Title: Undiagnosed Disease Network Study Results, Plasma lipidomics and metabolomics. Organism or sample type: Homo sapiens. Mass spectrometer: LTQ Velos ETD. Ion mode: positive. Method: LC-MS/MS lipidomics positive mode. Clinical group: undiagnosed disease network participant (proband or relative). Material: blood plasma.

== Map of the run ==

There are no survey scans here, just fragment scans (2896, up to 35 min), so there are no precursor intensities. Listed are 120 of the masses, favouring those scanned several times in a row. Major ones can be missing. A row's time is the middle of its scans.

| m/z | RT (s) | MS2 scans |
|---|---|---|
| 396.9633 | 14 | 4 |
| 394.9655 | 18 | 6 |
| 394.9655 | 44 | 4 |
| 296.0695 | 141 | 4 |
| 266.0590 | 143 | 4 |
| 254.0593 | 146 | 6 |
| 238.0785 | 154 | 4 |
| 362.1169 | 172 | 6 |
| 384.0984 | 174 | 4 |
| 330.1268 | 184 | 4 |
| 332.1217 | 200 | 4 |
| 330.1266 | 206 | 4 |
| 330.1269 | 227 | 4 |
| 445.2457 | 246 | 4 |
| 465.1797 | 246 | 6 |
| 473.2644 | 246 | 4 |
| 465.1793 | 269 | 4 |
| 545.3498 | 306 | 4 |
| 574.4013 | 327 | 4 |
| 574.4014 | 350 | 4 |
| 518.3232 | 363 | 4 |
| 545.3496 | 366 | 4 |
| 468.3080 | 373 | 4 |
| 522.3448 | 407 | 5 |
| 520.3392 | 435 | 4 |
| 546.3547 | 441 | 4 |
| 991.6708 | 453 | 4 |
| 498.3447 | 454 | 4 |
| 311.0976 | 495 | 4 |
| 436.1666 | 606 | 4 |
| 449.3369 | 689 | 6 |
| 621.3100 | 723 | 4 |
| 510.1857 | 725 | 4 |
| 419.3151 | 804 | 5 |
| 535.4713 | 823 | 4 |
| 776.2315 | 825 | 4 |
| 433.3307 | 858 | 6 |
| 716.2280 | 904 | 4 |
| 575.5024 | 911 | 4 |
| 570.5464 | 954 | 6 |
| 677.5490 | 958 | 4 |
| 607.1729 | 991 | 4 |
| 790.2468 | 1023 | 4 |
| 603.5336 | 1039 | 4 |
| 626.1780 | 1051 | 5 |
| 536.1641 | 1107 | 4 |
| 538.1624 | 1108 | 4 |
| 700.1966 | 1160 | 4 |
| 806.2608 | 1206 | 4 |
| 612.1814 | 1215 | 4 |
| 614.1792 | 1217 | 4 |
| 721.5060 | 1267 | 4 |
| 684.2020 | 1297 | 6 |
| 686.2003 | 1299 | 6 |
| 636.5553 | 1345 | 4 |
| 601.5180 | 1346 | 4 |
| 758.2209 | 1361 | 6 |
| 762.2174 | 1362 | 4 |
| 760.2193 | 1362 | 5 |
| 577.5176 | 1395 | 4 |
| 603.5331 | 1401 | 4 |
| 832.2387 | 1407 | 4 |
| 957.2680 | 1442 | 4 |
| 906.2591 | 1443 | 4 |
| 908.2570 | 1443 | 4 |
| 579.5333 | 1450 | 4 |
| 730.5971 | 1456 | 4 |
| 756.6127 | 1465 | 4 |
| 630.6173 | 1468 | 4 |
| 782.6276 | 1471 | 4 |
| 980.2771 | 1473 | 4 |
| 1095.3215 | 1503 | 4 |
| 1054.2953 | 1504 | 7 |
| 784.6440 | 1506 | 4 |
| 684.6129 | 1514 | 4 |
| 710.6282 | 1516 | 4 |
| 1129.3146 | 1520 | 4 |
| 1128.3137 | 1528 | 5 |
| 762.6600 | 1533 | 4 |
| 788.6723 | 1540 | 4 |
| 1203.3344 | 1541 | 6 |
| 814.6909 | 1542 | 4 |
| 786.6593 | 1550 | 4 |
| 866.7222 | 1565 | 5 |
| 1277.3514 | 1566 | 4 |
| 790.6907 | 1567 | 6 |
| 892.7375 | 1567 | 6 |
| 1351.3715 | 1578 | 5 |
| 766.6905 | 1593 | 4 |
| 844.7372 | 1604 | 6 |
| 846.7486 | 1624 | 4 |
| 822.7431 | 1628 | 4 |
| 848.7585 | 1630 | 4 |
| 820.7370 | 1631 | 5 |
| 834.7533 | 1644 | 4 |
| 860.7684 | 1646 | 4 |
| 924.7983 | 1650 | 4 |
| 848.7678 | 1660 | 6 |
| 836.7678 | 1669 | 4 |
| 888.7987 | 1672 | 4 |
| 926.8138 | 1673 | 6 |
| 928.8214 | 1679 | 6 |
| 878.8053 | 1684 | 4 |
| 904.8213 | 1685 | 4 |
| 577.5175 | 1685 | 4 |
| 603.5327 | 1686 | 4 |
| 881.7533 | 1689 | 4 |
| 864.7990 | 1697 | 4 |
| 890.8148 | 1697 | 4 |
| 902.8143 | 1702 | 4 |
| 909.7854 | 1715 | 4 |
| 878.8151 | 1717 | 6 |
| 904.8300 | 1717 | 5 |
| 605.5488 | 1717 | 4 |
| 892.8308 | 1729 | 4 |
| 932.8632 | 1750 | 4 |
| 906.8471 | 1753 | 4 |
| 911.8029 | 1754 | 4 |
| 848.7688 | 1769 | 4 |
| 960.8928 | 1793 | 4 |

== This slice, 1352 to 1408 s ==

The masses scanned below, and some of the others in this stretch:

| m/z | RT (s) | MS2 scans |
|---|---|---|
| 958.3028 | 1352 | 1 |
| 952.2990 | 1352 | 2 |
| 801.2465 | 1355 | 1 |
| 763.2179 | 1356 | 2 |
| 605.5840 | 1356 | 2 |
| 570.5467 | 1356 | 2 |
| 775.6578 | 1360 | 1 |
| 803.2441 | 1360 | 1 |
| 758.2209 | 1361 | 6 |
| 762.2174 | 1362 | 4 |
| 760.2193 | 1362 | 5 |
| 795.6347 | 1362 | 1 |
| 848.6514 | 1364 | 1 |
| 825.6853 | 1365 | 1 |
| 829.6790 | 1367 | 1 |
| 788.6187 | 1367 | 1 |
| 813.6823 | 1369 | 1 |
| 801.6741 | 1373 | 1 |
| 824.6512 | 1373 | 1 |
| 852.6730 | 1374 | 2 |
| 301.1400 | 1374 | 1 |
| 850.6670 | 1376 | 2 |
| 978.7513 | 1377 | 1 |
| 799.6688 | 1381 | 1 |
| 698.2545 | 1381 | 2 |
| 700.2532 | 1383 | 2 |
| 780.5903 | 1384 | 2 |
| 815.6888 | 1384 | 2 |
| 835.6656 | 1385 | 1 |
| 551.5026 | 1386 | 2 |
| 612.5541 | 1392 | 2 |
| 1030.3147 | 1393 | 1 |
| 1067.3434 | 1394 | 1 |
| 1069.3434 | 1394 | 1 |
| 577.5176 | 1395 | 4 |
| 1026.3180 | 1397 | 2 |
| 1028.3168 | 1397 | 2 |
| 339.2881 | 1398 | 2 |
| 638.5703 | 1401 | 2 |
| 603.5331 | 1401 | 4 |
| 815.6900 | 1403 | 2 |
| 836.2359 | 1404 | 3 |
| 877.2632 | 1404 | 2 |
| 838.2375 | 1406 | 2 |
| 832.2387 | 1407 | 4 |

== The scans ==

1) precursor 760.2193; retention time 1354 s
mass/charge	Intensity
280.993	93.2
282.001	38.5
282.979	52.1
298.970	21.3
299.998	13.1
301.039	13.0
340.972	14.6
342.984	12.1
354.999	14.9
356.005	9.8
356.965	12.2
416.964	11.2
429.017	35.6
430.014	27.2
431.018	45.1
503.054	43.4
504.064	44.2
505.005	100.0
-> Likely siloxane background ion. A better scan would help confirm this. (p = 0.93)

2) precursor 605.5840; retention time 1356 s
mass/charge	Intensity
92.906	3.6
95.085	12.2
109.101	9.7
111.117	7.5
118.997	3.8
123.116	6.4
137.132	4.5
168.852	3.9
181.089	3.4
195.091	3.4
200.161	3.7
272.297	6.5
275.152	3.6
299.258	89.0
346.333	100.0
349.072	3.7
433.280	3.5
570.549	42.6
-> Mass differences fit H2O + NH3 to 570.549. Small ions: 123.116 C9H15+, 111.117 C8H15+, 109.101 C8H13+, 95.085 C7H11+.

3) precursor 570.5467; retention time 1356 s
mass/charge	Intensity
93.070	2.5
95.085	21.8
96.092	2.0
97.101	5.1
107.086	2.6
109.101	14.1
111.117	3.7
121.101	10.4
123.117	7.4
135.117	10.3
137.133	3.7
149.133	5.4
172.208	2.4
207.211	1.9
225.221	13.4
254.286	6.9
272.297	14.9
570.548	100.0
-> Ion formula probably C35H72NO4+. A better scan would help confirm this. (p = 0.65).
Assigned peaks: 93.070: C7H9+; 95.085: C7H11+; 97.101: C7H13+; 107.086: C8H11+; 109.101: C8H13+; 111.117: C8H15+; 121.101: C9H13+; 123.117: C9H15+; 135.117: C10H15+; 137.133: C10H17+; 149.133: C11H17+; 207.211: C15H27+; 225.221: C15H29O+; 570.548: precursor

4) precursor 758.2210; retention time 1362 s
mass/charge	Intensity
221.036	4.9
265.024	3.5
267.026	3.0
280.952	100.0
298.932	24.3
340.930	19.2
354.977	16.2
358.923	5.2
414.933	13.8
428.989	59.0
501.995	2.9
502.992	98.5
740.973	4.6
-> Likely siloxane background ion. A better scan would help confirm this. (p = 0.93)

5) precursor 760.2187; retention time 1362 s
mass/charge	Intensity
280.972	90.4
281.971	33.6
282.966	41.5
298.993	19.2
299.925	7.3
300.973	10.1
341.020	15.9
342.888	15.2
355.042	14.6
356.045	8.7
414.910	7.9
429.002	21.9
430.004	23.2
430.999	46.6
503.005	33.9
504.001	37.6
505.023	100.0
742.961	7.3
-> Likely siloxane background ion. A better scan would help confirm this. (p = 0.93)

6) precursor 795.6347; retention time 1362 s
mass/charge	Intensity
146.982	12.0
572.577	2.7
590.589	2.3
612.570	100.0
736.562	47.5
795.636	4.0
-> Likely formula C44H89N2O6P ([M+Na]+, ion C44H89N2NaO6P+). (p = 0.76). Class: Sphingolipids.
Assigned peaks: 146.982: C2H5NaO4P+; 736.562: C41H80NNaO6P+ (C3H9N lost); 795.636: precursor

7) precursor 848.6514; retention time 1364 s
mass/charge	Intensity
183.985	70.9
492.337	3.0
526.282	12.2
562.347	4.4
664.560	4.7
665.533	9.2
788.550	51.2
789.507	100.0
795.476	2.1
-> Ion formula probably C50H91NO7P+. A better scan would help confirm this. Some main peaks are unassigned, so the spectrum may be mixed.

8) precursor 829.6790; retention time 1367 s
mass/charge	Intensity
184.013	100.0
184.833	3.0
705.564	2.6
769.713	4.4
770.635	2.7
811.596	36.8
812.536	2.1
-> Ion formula probably C47H94N2O7P+. A better scan would help confirm this. (p = 0.76)

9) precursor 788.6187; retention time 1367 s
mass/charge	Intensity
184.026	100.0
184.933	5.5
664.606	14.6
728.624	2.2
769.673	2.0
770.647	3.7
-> Ion formula probably C44H87NO8P+. A better scan would help confirm this. Some main peaks are unassigned, so the spectrum may be mixed.

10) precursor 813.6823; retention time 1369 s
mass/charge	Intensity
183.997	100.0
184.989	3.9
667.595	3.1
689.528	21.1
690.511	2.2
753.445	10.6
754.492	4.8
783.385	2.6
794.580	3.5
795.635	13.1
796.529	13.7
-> Ion formula probably C47H94N2O6P+. A better scan would help confirm this. Some main peaks are unassigned, so the spectrum may be mixed.

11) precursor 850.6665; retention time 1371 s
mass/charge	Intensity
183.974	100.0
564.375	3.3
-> Ion formula probably C50H93NO7P+. Some main peaks are unassigned, so the spectrum may be mixed.

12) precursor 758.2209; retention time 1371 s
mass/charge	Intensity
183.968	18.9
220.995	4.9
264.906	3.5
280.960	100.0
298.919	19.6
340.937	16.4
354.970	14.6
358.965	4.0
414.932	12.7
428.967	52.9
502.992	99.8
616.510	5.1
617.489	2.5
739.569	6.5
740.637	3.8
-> Likely siloxane background ion. A better scan would help confirm this. (p = 0.93)

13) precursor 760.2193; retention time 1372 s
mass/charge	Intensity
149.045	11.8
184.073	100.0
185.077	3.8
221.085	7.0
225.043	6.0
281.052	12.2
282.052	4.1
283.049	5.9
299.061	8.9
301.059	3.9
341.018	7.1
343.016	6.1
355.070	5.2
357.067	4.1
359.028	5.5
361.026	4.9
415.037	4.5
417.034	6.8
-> Likely siloxane background ion. (p = 0.95)

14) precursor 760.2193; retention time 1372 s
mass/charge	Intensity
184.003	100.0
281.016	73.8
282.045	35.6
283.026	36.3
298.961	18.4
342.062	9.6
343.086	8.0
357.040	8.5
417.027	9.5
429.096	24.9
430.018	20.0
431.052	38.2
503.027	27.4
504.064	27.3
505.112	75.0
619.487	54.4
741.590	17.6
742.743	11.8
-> Likely siloxane background ion. A better scan would help confirm this. (p = 0.93)

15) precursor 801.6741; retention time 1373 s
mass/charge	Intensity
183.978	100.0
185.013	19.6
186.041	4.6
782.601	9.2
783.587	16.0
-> A weak lead: SM 41:2;O2, C46H91N2O6P, [M+H]+. What was isolated is the M+2 isotope of that ion. (p = 0.66)

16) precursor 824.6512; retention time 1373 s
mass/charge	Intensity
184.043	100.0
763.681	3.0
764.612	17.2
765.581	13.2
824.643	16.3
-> Ion formula probably C48H91NO7P+. A better scan would help confirm this. (p = 0.72).
Assigned peaks: 765.581: C45H82O7P+ (C3H9N lost)

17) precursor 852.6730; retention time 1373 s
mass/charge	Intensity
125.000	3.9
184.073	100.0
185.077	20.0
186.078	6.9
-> Probably PC O-42:5, C50H92NO7P, as [M+H]+. What was isolated is the M+2 isotope of that ion. (p = 0.76)

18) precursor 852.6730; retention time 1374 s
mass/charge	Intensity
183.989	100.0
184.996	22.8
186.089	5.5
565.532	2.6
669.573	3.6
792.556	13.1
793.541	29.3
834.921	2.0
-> Ion formula probably C50H93NO7P+. What was isolated is the M+2 isotope of that ion.

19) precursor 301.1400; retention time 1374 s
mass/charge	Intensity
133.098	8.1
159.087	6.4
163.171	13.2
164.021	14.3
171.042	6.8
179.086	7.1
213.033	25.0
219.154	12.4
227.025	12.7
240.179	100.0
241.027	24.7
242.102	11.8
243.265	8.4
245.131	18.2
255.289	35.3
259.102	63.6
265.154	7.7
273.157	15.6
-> Ion formula probably C16H22NaO4+. A better scan would help confirm this. Some main peaks are unassigned, so the spectrum may be mixed.

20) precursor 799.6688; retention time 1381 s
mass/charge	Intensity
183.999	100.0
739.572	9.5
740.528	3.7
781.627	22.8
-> Ion formula C46H92N2O6P+; adduct and structure open. A better scan would help confirm this.

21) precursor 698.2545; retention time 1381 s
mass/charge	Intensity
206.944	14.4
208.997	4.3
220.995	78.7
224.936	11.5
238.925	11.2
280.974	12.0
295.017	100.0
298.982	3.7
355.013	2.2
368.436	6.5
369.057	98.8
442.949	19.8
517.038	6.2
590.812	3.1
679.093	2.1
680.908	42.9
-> Likely siloxane background ion. A better scan would help confirm this. (p = 0.93)

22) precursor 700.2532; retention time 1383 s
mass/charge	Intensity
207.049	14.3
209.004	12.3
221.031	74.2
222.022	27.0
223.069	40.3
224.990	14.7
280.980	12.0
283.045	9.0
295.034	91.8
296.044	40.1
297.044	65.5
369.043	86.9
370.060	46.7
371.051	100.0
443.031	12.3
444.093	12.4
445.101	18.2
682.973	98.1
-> Likely siloxane background ion. A better scan would help confirm this. (p = 0.93)

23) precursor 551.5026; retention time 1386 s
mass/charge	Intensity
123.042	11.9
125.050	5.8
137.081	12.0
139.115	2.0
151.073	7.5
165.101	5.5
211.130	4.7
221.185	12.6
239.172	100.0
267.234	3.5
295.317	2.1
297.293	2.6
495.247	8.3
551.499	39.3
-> Ion formula C35H67O4+; adduct and structure open. A better scan would help confirm this. Some main peaks are unassigned, so the spectrum may be mixed.

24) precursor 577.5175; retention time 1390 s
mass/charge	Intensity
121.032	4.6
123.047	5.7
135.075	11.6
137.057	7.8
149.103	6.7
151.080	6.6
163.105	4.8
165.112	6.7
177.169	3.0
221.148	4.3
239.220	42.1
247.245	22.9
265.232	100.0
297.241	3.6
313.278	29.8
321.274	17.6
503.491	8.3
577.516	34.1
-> Ion formula C37H69O4+; adduct and structure open. A better scan would help confirm this. Some main peaks are unassigned, so the spectrum may be mixed.

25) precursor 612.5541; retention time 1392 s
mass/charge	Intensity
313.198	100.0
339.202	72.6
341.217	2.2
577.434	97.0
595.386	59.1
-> Ion formula probably C37H74NO5+. A better scan would help confirm this. Some main peaks are unassigned, so the spectrum may be mixed.

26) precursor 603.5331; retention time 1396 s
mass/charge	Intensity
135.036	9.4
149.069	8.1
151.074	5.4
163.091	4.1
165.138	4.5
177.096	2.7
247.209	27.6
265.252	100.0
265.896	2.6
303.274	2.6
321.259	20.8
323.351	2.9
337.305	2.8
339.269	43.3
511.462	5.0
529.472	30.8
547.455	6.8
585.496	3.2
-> Ion formula probably C39H71O4+. (p = 0.53).
Assigned peaks: 151.074: C9H11O2+; 265.252: C18H33O+; 321.259: C24H33+

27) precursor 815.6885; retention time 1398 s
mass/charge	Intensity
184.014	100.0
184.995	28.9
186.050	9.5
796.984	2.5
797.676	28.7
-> Ion formula probably C47H94N2O6P+. What was isolated is the M+2 isotope of that ion.

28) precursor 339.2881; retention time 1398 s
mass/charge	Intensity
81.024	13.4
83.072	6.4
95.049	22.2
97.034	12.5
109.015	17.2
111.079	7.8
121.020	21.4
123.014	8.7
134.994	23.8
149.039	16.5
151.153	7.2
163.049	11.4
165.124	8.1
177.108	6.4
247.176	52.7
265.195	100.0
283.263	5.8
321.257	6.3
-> Ion formula C21H39O3+; adduct and structure open. A better scan would help confirm this. Some main peaks are unassigned, so the spectrum may be mixed.

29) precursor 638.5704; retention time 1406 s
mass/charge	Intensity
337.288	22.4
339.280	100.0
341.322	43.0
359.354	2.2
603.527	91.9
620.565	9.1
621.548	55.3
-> Ion formula probably C39H76NO5+.

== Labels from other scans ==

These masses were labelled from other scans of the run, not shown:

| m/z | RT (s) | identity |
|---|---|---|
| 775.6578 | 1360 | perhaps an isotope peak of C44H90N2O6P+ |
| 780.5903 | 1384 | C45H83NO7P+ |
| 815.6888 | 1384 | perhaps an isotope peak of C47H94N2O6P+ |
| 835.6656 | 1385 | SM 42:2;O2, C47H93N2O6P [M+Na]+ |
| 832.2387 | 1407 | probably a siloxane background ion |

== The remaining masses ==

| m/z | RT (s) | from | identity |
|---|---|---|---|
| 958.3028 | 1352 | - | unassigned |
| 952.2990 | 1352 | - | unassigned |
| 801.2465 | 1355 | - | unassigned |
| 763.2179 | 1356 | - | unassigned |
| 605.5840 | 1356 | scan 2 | unassigned |
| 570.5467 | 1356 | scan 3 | tentatively C35H72NO4+ |
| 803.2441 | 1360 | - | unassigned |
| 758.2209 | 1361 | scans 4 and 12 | probably a siloxane background ion |
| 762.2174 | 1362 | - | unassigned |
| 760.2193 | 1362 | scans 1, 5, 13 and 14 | probably a siloxane background ion |
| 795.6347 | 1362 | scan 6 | probably C44H89N2O6P [M+Na]+ |
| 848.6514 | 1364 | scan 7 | tentatively C50H91NO7P+ (the spectrum may be mixed) |
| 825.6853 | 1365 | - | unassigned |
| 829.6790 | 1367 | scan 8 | tentatively C47H94N2O7P+ |
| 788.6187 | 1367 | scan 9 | tentatively C44H87NO8P+ (the spectrum may be mixed) |
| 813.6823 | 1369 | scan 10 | tentatively C47H94N2O6P+ (the spectrum may be mixed) |
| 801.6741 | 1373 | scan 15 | perhaps an isotope peak of C46H92N2O6P+ |
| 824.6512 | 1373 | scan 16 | tentatively C48H91NO7P+ |
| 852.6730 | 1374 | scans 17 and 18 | perhaps an isotope peak of C50H93NO7P+ |
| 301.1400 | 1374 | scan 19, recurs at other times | tentatively C16H22NaO4+ (the spectrum may be mixed) (perhaps background, or a peak's tail) |
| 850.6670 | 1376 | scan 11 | tentatively C50H93NO7P+ (the spectrum may be mixed) |
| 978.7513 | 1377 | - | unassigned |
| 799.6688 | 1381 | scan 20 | probably C46H92N2O6P+ |
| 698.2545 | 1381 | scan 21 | probably a siloxane background ion |
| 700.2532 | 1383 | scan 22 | probably a siloxane background ion |
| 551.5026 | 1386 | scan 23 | probably C35H67O4+ (the spectrum may be mixed) |
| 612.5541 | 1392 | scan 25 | tentatively C37H74NO5+ (the spectrum may be mixed) |
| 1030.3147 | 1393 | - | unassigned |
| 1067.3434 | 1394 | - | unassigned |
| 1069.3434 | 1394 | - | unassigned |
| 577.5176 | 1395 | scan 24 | probably C37H69O4+ (the spectrum may be mixed) |
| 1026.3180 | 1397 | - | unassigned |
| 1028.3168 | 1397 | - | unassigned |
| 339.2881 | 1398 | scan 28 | probably C21H39O3+ (the spectrum may be mixed) |
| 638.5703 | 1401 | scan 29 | tentatively C39H76NO5+ |
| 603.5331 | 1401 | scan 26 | tentatively C39H71O4+ |
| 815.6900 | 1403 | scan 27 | perhaps an isotope peak of C47H94N2O6P+ |
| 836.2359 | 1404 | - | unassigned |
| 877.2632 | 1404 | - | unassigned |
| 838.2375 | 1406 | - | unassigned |